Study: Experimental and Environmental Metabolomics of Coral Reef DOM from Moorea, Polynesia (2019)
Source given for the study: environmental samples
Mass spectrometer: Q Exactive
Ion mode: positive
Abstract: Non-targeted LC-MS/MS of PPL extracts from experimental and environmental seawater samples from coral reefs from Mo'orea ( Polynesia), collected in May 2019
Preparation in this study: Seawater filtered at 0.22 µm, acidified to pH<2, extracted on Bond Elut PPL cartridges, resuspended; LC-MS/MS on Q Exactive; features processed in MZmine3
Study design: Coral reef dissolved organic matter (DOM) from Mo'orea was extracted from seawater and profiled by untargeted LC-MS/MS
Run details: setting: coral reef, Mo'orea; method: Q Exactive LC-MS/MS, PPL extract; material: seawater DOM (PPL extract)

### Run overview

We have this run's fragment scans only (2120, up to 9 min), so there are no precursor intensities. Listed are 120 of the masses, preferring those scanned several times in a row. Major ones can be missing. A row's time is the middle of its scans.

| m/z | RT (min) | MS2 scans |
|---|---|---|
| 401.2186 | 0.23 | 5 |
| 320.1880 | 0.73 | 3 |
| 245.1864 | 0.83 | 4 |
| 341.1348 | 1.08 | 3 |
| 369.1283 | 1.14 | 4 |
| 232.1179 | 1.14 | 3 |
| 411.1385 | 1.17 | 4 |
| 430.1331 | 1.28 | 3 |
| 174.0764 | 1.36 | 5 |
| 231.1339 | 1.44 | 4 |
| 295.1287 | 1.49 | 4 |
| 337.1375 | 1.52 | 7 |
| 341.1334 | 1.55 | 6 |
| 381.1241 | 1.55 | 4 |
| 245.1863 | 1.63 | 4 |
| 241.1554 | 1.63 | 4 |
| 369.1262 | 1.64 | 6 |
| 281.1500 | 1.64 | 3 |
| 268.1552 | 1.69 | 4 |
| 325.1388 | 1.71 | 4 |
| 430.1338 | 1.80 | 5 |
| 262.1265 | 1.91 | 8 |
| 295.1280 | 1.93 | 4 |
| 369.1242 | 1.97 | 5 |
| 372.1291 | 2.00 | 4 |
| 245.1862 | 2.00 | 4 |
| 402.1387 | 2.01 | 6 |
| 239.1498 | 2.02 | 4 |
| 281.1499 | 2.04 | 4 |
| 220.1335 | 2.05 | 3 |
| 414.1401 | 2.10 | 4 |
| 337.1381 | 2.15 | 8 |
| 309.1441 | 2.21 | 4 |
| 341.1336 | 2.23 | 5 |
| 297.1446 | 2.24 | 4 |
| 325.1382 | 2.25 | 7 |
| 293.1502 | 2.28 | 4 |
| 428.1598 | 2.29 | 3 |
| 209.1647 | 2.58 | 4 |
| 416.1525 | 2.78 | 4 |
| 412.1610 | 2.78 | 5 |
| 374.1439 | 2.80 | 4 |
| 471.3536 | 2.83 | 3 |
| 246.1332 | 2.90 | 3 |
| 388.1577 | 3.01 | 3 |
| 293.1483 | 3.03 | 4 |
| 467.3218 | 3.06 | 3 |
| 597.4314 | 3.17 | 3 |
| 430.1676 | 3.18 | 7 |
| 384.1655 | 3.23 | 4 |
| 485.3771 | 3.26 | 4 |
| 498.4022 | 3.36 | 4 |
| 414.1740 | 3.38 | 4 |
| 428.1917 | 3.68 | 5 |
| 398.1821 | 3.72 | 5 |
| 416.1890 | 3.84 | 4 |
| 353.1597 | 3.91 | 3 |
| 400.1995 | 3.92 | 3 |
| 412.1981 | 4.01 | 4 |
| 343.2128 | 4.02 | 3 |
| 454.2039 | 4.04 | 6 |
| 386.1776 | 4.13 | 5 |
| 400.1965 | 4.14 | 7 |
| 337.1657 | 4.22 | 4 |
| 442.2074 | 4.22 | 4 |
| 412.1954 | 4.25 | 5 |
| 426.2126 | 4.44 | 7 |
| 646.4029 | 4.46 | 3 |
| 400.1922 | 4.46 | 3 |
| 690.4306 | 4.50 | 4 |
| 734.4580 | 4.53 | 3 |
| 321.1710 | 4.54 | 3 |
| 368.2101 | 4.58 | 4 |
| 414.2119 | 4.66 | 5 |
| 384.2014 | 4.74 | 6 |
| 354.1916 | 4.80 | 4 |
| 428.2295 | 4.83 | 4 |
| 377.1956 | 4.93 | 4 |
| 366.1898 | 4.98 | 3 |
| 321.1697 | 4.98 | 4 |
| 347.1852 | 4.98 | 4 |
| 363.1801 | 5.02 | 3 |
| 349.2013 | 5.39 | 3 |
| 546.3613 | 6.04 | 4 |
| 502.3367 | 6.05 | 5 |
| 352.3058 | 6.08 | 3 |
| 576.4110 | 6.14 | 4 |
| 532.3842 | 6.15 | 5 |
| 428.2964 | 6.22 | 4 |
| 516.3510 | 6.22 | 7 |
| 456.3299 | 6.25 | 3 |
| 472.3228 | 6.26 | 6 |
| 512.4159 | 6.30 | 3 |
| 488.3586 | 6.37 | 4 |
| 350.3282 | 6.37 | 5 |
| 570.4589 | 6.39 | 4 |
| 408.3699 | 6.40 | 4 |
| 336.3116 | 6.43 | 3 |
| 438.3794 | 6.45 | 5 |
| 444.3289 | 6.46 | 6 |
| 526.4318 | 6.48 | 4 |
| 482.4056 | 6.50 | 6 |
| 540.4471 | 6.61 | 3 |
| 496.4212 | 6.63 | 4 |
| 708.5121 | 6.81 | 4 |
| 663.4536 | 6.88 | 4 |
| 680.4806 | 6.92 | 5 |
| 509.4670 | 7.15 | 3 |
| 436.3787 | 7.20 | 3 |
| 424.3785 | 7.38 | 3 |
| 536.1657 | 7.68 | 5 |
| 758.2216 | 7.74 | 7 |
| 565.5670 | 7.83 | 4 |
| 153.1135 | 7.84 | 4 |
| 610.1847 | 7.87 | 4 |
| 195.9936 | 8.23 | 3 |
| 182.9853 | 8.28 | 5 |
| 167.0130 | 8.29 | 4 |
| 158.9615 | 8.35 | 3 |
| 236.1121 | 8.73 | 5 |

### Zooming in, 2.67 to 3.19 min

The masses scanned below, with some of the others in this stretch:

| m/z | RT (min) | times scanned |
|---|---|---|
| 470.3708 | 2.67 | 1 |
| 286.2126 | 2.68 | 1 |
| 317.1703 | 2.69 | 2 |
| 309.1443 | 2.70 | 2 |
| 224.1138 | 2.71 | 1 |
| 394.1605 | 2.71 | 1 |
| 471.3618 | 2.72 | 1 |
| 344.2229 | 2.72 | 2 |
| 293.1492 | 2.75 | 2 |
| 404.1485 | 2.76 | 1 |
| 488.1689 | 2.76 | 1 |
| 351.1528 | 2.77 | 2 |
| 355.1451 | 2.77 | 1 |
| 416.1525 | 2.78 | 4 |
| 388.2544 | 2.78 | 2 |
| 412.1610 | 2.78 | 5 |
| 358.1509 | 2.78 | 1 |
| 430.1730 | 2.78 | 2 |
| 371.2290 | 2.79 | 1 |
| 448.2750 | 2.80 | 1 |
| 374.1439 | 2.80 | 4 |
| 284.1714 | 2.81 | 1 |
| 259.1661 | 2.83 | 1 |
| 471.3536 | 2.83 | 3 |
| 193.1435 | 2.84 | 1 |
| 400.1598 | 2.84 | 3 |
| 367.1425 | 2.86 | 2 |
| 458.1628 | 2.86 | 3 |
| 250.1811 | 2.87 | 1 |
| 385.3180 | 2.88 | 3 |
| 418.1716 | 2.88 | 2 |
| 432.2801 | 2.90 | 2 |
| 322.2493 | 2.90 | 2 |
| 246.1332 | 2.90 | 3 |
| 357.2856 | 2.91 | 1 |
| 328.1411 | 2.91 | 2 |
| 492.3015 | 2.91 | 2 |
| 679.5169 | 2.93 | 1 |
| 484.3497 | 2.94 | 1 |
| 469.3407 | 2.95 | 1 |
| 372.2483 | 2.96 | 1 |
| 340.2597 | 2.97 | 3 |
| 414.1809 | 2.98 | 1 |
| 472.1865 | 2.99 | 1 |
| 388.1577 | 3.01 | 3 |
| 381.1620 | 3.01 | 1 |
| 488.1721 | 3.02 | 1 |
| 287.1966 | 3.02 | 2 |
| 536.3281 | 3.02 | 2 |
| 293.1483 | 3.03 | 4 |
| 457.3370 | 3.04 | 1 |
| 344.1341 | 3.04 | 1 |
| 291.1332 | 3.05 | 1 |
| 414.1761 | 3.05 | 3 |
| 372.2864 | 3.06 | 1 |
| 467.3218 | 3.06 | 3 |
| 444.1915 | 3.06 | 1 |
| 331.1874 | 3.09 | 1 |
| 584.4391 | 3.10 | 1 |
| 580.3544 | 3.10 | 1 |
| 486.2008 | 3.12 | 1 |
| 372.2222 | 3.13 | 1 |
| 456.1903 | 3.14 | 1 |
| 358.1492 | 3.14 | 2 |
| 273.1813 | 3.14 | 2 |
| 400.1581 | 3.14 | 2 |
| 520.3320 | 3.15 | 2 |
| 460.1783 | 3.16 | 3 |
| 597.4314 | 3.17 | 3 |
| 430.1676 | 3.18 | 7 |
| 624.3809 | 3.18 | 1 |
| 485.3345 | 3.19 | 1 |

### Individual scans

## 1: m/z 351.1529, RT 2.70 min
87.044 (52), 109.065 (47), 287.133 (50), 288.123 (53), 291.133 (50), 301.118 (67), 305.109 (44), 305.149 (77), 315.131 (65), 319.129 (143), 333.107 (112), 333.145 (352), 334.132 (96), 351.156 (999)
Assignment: Best ion formula, uncertain: C17H23N2O6+. Estimated probability 0.85.
Annotated peaks: 87.044 = C4H7O2+ | 109.065 = C7H9O+ | 288.123 = C16H18NO4+ (loss of CH5NO2) | 291.133 = C15H19N2O4+ (loss of C2H4O2) | 301.118 = C16H17N2O4+ | 305.149 = C16H21N2O4+ (loss of CH2O2) | 319.129 = C16H19N2O5+ (loss of CH4O) | 333.145 = C17H21N2O5+ (loss of H2O) | 351.156 = precursor

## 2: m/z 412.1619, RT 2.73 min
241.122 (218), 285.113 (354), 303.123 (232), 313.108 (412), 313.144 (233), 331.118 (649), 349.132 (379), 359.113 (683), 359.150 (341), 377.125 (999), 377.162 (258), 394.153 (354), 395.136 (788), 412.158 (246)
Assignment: Ion C19H26NO9+, likely [M+NH4]+ of C19H22O9; structure open. Estimated probability 0.88.
Annotated peaks: 241.122 = C16H17O2+ | 285.113 = C17H17O4+ | 303.123 = C17H19O5+ | 313.108 = C18H17O5+ | 331.118 = C18H19O6+ | 359.113 = C19H19O7+ (loss of 2 H2O + NH3) | 377.125 = C19H21O8+ (loss of H2O + NH3) | 412.158 = precursor

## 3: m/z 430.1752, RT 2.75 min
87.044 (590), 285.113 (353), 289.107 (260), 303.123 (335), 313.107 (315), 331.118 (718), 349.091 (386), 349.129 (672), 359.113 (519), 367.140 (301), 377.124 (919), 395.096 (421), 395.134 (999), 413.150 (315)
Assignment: Mass differences fit NH3 to 413.150. By mass alone: 87.044 C4H7O2+. No confident formula. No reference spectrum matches.

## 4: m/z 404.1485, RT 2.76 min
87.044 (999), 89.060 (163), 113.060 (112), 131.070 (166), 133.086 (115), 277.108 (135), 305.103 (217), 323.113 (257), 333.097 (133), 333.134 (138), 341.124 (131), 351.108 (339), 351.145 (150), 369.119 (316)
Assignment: Reads as metal adduct ion. Estimated probability 0.74.

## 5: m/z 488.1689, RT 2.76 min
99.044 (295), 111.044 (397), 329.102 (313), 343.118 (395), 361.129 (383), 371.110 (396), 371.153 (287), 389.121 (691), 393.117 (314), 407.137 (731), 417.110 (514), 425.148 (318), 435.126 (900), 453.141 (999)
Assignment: By mass alone: 111.044 C6H7O2+, 99.044 C5H7O2+. No confident formula. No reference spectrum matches.

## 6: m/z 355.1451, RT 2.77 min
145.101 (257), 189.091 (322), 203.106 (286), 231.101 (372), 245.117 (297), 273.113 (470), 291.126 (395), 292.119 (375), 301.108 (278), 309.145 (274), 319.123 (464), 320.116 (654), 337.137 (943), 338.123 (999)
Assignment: Mass differences fit 2 H2O to 319.123. By mass alone: 145.101 C11H13+. No confident formula. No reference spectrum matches.

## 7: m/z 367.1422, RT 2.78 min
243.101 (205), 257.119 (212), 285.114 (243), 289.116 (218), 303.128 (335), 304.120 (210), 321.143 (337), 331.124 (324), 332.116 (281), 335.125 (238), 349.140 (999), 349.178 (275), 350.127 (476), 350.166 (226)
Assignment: No confident formula. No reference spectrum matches.

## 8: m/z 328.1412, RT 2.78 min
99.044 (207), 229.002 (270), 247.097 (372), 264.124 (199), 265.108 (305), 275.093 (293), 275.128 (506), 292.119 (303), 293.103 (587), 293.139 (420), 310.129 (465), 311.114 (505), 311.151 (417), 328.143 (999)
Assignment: Mass differences fit NH3 to 311.114, H2O + NH3 to 293.103, 2 H2O to 292.119. By mass alone: 99.044 C5H7O2+. No confident formula. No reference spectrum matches.

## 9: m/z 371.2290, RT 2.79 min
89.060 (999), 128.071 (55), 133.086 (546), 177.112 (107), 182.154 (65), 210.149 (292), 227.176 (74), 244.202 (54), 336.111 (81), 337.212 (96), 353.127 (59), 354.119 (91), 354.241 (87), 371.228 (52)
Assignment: [M+H]+ of C16H34O9; best candidate, uncertain: Octaethylene glycol, OCCOCCOCCOCCOCCOCCOCCOCCO. Estimated probability 0.63.
Annotated peaks: 89.060 = C4H9O2+ | 133.086 = C6H13O3+ | 177.112 = C8H17O4+ | 371.228 = precursor
Structure candidates for C16H34O9 [M+H]+, most likely first: Octaethylene glycol, OCCOCCOCCOCCOCCOCCOCCOCCO: 0.63 | something else: 0.37

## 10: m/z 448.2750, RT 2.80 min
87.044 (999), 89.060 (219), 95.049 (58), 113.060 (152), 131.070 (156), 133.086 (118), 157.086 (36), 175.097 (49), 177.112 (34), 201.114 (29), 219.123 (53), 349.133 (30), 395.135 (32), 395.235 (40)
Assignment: Best ion formula, uncertain: C18H42NO11+. Estimated probability 0.66.
Annotated peaks: 87.044 = C4H7O2+ | 89.060 = C4H9O2+ | 95.049 = C6H7O+ | 113.060 = C6H9O2+ | 131.070 = C6H11O3+ | 133.086 = C6H13O3+ | 175.097 = C8H15O4+ | 219.123 = C10H19O5+

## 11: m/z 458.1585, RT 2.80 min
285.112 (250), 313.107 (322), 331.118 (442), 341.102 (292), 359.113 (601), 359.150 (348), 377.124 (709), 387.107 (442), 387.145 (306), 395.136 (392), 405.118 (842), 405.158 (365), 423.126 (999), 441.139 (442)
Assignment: Reads as metal adduct ion. Estimated probability 0.59.

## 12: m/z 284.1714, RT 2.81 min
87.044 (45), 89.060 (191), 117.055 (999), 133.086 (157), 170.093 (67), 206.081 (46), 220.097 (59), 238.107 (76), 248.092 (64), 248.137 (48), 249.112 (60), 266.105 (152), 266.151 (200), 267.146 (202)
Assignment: By mass alone: 133.086 C6H13O3+, 89.060 C4H9O2+. Often a marker: 133.086 (polyethylene glycol unit), 89.060 (polyethylene glycol unit); isomers are possible. No confident formula. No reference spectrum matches.

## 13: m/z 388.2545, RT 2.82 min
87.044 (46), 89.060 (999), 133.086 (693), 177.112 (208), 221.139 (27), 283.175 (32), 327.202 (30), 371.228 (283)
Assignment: Appears at about the same time as scan 9, and together they fit one molecule, C16H34O9, as [M+H]+ there and [M+NH4]+ here. [M+NH4]+ of C16H34O9; best candidate, uncertain: Octaethylene glycol, OCCOCCOCCOCCOCCOCCOCCOCCO. Estimated probability 0.61. Likely class: Organooxygen compounds.
Annotated peaks: 87.044 = C4H7O2+ | 89.060 = C4H9O2+ | 133.086 = C6H13O3+ | 177.112 = C8H17O4+ | 371.228 = C16H35O9+ (loss of NH3)
Structure candidates for C16H34O9 [M+NH4]+, most likely first: Octaethylene glycol, OCCOCCOCCOCCOCCOCCOCCOCCO: 0.61 | something else: 0.39

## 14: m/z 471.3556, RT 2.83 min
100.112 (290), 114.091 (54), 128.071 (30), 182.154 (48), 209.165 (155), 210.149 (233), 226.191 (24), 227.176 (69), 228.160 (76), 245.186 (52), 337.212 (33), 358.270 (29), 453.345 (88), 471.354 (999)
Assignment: [M+H]+ of C24H46N4O5; a weak lead is NCCCCCCNC(=O)CCCCC(=O)NCCCCCCNC(=O)CCCCC(=O)O or something close to it. Estimated probability 0.52.
Annotated peaks: 100.112 = C6H14N+ | 114.091 = C6H12NO+ | 128.071 = C6H10NO2+ | 182.154 = C11H20NO+ | 209.165 = C12H21N2O+ | 210.149 = C12H20NO2+ | 226.191 = C12H24N3O+ | 227.176 = C12H23N2O2+ | 228.160 = C12H22NO3+ | 245.186 = C12H25N2O3+ | 358.270 = C18H36N3O4+ | 453.345 = C24H45N4O4+ (loss of H2O) | 471.354 = precursor
Structure candidates for C24H46N4O5 [M+H]+, most likely first: NCCCCCCNC(=O)CCCCC(=O)NCCCCCCNC(=O)CCCCC(=O)O: 0.40 | something else: 0.60

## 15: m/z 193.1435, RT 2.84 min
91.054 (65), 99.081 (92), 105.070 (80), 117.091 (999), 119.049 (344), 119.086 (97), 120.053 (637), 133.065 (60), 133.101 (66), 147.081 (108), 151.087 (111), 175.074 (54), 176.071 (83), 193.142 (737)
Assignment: Ion C9H21O4+, likely [M+H]+ of C9H20O4; structure open.

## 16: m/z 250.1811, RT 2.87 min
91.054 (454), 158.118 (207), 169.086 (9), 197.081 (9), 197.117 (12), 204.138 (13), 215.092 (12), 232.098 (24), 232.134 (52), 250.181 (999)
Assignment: Ion C15H24NO2+, likely [M]+ of C15H24NO2; structure open. Estimated probability 0.89.
Annotated peaks: 91.054 = C7H7+ | 158.118 = C8H16NO2+ (loss of C7H8) | 250.181 = precursor
Structure candidates, most likely first: C[N+](C)(CCCCCC(=O)O)Cc1ccccc1 as [M]+ (in silico): 0.21 | 8-(benzylamino)octanoic acid, O=C(O)CCCCCCCNCc1ccccc1 as [M+H]+: 0.03 | something else: 0.76

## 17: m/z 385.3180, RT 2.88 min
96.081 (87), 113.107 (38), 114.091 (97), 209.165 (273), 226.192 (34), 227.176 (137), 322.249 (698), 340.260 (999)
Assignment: Mass differences fit C2H7N to 340.260. Tentative formulas, best first: C20H41N4O3+, score 0.64. The first would be C20H40N4O3 as [M+H]+. Assuming C20H41N4O3+: assigned ions: 340.260 C18H34N3O3+, 322.249 C18H32N3O2+, 227.176 C12H23N2O2+, 209.165 C12H21N2O+, 114.091 C6H12NO+, 96.081 C6H10N+. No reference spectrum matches.

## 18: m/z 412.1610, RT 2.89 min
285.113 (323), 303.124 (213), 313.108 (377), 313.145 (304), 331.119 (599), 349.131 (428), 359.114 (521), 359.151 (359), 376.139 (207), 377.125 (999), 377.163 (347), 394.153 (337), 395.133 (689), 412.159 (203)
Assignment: Composition C19H26NO9+; not identified further. Estimated probability 0.99.
Annotated peaks: 285.113 = C17H17O4+ | 303.124 = C17H19O5+ | 313.108 = C18H17O5+ | 331.119 = C18H19O6+ | 359.114 = C19H19O7+ (loss of 2 H2O + NH3) | 376.139 = C19H22NO7+ (loss of 2 H2O) | 395.133 = C19H23O9+ (loss of NH3) | 412.159 = precursor

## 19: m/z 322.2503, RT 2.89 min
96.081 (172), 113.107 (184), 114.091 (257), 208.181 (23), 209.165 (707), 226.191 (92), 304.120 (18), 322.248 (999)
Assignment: Best ion formula, uncertain: C18H32N3O2+. Estimated probability 0.83.
Annotated peaks: 96.081 = C6H10N+ | 113.107 = C6H13N2+ | 114.091 = C6H12NO+ | 209.165 = C12H21N2O+ | 226.191 = C12H24N3O+ (loss of C6H8O) | 322.248 = precursor

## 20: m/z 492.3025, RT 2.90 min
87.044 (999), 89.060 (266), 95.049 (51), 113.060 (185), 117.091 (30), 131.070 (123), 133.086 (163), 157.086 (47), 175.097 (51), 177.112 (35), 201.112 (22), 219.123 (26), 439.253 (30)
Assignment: [M+NH4]+ of C20H42O12; a weak lead is OCCOCCOCCOCCOCCOOCCOCCOCCOCCOCCO or something close to it. Estimated probability 0.52. Likely class: Organooxygen compounds.
Annotated peaks: 87.044 = C4H7O2+ | 89.060 = C4H9O2+ | 95.049 = C6H7O+ | 113.060 = C6H9O2+ | 131.070 = C6H11O3+ | 133.086 = C6H13O3+ | 157.086 = C8H13O3+ | 175.097 = C8H15O4+
Structure candidates for C20H42O12 [M+NH4]+, most likely first: OCCOCCOCCOCCOCCOOCCOCCOCCOCCOCCO: 0.20 | something else: 0.80

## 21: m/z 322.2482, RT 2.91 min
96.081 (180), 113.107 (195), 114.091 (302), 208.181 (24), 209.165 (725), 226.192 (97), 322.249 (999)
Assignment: Best ion formula, uncertain: C18H32N3O2+. Estimated probability 0.83.
Annotated peaks: 96.081 = C6H10N+ | 113.107 = C6H13N2+ | 114.091 = C6H12NO+ | 209.165 = C12H21N2O+ | 226.192 = C12H24N3O+ (loss of C6H8O) | 322.249 = precursor

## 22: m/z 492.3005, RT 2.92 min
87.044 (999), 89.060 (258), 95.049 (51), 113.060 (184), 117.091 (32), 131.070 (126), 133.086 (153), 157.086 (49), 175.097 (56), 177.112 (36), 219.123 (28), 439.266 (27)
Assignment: [M+NH4]+ of C20H42O12; a weak lead is OCCOCCOCCOCCOCCOOCCOCCOCCOCCOCCO or something close to it. Estimated probability 0.52. Likely class: Organooxygen compounds.
Annotated peaks: 87.044 = C4H7O2+ | 89.060 = C4H9O2+ | 95.049 = C6H7O+ | 113.060 = C6H9O2+ | 131.070 = C6H11O3+ | 133.086 = C6H13O3+ | 157.086 = C8H13O3+ | 175.097 = C8H15O4+
Structure candidates for C20H42O12 [M+NH4]+, most likely first: OCCOCCOCCOCCOCCOOCCOCCOCCOCCOCCO: 0.20 | something else: 0.80

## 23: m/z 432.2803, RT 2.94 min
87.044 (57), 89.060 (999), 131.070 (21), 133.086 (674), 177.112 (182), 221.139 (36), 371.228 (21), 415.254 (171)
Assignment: Likely Nonaethylene glycol, OCCOCCOCCOCCOCCOCCOCCOCCOCCO (C18H38O10, [M+NH4]+). Estimated probability 0.75. Likely class: Organooxygen compounds.
Annotated peaks: 87.044 = C4H7O2+ | 89.060 = C4H9O2+ | 133.086 = C6H13O3+ | 177.112 = C8H17O4+ | 415.254 = C18H39O10+ (loss of NH3)
Structure candidates for C18H38O10 [M+NH4]+, most likely first: Nonaethylene glycol, OCCOCCOCCOCCOCCOCCOCCOCCOCCO: 0.75 | something else: 0.25

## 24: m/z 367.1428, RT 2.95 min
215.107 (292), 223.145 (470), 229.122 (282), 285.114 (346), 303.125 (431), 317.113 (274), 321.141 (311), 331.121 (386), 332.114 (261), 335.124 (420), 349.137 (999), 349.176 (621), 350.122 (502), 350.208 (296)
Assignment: Mass differences fit 2 H2O to 331.121. No confident formula. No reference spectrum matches.

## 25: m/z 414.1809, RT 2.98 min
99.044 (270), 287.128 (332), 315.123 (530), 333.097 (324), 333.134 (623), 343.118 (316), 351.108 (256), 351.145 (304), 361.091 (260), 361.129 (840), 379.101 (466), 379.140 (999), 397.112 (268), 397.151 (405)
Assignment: Reads as metal adduct ion. Estimated probability 0.75.

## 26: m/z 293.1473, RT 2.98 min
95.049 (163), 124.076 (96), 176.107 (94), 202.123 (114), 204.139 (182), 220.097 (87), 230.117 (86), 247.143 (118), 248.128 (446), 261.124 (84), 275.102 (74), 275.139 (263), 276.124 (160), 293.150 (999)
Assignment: By mass alone: 124.076 C7H10NO+, 95.049 C6H7O+. No confident formula. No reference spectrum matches.

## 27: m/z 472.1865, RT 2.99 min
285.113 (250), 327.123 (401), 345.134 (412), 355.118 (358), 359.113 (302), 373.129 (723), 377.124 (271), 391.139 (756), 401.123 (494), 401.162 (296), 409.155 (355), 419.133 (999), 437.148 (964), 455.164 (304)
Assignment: Best ion formula, uncertain: C27H26N3O5+. Estimated probability 0.70.
Annotated peaks: 285.113 = C17H17O4+ | 327.123 = C19H19O5+ | 355.118 = C18H17N3O5+• | 401.162 = C25H23NO4+• | 409.155 = C26H21N2O3+ (loss of CH5NO2) | 437.148 = C27H21N2O4+ (loss of H2O + NH3)

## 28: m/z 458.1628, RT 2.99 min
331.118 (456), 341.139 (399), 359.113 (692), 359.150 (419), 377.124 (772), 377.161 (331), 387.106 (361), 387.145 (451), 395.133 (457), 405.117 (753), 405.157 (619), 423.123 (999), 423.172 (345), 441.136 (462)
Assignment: Reads as metal adduct ion. Estimated probability 0.59.

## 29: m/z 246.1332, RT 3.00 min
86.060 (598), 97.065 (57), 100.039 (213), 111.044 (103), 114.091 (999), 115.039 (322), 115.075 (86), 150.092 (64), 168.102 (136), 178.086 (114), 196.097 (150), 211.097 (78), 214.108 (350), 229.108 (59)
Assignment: Ion C11H20NO5+, likely [M+H]+ of C11H19NO5; structure open. Estimated probability 0.90. Likely class: Carboxylic acids and derivatives. This scan alone may not settle the call.
Annotated peaks: 86.060 = C4H8NO+ | 97.065 = C6H9O+ | 100.039 = C4H6NO2+ | 111.044 = C6H7O2+ | 114.091 = C6H12NO+ | 115.039 = C5H7O3+ | 115.075 = C6H11O2+ | 150.092 = C9H12NO+ | 168.102 = C9H14NO2+ (loss of C2H6O3) | 178.086 = C10H12NO2+ | 196.097 = C10H14NO3+ | 211.097 = C11H15O4+ (loss of H2O + NH3) | 214.108 = C10H16NO4+ (loss of CH4O) | 229.108 = C11H17O5+ (loss of NH3)
Structure candidates for C11H19NO5 [M+H]+, most likely first: 6-[(4-methoxy-4-oxobutyl)amino]-6-oxohexanoic acid, COC(=O)CCCNC(=O)CCCCC(=O)O: 0.15 | something else: 0.85

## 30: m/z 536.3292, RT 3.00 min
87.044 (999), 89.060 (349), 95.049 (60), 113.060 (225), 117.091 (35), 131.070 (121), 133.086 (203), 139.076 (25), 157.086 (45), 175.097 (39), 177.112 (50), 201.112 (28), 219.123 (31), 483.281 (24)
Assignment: Ion C22H50NO13+, likely [M+NH4]+ of C22H46O13; structure open. Estimated probability 0.84. Likely class: Organooxygen compounds.
Annotated peaks: 87.044 = C4H7O2+ | 89.060 = C4H9O2+ | 95.049 = C6H7O+ | 113.060 = C6H9O2+ | 131.070 = C6H11O3+ | 133.086 = C6H13O3+ | 157.086 = C8H13O3+ | 177.112 = C8H17O4+

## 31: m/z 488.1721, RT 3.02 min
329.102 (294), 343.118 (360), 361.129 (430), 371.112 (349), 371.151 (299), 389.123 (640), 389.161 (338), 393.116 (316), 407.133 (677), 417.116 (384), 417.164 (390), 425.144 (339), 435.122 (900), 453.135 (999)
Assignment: Mass differences fit H2O + NH3 to 453.135. No confident formula. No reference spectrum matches.

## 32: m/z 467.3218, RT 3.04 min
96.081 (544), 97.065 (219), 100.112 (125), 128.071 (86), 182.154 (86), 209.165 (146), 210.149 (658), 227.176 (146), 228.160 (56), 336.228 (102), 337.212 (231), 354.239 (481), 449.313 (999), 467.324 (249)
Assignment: Ion C24H43N4O5+, likely [M+H]+ of C24H42N4O5; structure open. Estimated probability 0.89. Likely class: Lactams.
Annotated peaks: 96.081 = C6H10N+ | 97.065 = C6H9O+ | 100.112 = C6H14N+ | 128.071 = C6H10NO2+ | 182.154 = C11H20NO+ | 209.165 = C12H21N2O+ | 210.149 = C12H20NO2+ | 227.176 = C12H23N2O2+ | 228.160 = C12H22NO3+ | 336.228 = C18H30N3O3+ | 337.212 = C18H29N2O4+ | 354.239 = C18H32N3O4+ | 449.313 = C24H41N4O4+ (loss of H2O) | 467.324 = precursor

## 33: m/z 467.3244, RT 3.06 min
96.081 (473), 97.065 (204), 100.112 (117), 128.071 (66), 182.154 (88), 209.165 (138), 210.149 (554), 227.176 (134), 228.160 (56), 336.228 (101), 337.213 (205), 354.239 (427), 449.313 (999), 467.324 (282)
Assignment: Ion C24H43N4O5+, likely [M+H]+ of C24H42N4O5; structure open. Estimated probability 0.89. Likely class: Lactams.
Annotated peaks: 96.081 = C6H10N+ | 97.065 = C6H9O+ | 100.112 = C6H14N+ | 128.071 = C6H10NO2+ | 182.154 = C11H20NO+ | 209.165 = C12H21N2O+ | 210.149 = C12H20NO2+ | 227.176 = C12H23N2O2+ | 228.160 = C12H22NO3+ | 336.228 = C18H30N3O3+ | 337.213 = C18H29N2O4+ | 354.239 = C18H32N3O4+ | 449.313 = C24H41N4O4+ (loss of H2O) | 467.324 = precursor

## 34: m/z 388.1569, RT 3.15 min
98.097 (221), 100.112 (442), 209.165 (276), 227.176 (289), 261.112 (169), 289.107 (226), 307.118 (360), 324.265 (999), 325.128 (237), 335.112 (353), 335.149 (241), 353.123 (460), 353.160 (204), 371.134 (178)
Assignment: By mass alone: 100.112 C6H14N+, 98.097 C6H12N+. No confident formula. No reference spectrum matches.

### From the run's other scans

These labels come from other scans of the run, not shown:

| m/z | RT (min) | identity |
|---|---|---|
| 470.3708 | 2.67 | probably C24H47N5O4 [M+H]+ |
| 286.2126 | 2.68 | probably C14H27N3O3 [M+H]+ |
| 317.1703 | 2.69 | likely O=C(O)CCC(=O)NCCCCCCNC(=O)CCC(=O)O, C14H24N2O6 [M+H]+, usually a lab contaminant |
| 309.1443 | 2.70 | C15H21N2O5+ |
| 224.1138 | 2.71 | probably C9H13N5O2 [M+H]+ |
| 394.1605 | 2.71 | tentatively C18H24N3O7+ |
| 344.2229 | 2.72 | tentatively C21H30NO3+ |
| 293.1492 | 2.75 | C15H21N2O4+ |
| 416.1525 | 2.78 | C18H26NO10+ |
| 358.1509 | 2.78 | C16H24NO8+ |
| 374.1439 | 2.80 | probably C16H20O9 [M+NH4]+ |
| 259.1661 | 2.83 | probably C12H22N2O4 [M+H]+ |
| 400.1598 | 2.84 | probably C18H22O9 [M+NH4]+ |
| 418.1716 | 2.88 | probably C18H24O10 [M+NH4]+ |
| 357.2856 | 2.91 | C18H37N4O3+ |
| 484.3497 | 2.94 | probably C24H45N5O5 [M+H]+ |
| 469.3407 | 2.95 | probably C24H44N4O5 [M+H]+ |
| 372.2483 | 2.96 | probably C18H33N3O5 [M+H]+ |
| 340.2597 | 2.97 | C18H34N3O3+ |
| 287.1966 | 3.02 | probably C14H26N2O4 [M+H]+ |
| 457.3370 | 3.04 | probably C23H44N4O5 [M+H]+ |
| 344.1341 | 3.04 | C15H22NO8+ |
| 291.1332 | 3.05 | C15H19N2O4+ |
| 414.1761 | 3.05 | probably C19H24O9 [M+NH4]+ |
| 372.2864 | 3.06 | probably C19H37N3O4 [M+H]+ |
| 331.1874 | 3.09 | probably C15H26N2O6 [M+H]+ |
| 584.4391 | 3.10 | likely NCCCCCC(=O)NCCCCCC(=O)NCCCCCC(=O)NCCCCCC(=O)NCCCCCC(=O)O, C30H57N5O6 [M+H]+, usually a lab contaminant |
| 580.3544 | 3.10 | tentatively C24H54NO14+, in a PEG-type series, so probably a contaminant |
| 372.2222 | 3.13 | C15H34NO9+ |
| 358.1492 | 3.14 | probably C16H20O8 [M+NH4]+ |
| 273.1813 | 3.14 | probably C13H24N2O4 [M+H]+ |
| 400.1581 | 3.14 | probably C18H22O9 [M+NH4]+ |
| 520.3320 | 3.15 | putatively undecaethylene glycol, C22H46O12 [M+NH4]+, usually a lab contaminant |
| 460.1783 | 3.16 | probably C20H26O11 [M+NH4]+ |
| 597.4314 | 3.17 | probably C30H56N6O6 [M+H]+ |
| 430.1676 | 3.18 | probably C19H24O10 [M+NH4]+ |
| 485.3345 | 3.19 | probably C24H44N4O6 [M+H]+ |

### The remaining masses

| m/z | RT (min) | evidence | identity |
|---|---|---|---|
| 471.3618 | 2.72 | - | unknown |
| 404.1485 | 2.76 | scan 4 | probably a metal adduct ion |
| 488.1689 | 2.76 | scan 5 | unknown |
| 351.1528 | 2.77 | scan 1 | tentatively C17H23N2O6+ |
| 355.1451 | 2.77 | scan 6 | unknown |
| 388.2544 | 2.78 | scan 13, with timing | probably [M+NH4]+ of the molecule that gives 371.2290 (tentatively Octaethylene glycol), usually a lab contaminant |
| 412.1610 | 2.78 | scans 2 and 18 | probably C19H22O9 [M+NH4]+ |
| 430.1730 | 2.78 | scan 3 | unknown |
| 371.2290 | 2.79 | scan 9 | tentatively Octaethylene glycol, C16H34O9 [M+H]+, usually a lab contaminant |
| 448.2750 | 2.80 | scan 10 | tentatively C18H42NO11+, in a PEG-type series, so probably a contaminant |
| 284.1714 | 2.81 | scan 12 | unknown |
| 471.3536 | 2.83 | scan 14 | tentatively NCCCCCCNC(=O)CCCCC(=O)NCCCCCCNC(=O)CCCCC(=O)O or an isomer, C24H46N4O5 [M+H]+, usually a lab contaminant |
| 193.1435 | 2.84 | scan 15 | probably C9H20O4 [M+H]+ |
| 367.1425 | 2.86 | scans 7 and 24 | unknown |
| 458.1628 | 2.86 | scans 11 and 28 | probably a metal adduct ion |
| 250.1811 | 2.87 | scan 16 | probably C15H24NO2 [M]+ |
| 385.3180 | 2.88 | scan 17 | unknown |
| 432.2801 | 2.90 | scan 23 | likely Nonaethylene glycol, C18H38O10 [M+NH4]+, usually a lab contaminant |
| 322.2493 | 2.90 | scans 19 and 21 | tentatively C18H32N3O2+ |
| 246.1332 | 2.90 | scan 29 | probably C11H19NO5 [M+H]+ |
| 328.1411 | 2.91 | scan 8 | unknown |
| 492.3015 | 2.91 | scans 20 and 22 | tentatively OCCOCCOCCOCCOCCOOCCOCCOCCOCCOCCO or an isomer, C20H42O12 [M+NH4]+, usually a lab contaminant |
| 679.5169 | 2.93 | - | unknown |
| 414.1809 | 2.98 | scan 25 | probably a metal adduct ion |
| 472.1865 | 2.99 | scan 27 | tentatively C27H26N3O5+ |
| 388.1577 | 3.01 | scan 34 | unknown |
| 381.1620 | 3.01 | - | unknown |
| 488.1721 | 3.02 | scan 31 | unknown |
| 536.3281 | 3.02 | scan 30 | probably C22H46O13 [M+NH4]+, in a PEG-type series, so probably a contaminant |
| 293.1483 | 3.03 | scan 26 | unknown |
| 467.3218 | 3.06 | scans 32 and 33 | probably C24H42N4O5 [M+H]+ |
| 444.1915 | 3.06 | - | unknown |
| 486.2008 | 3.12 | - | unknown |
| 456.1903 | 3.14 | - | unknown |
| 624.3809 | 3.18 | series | probably an ethoxylated polymer, one of a series 44.026 Da apart in neutral mass |

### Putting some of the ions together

- At 2.79 min, 2 masses probably come from one molecule, tentatively Octaethylene glycol (C16H34O9), usually a lab contaminant: 371.2290 [M+H]+ and 388.2544 [M+NH4]+.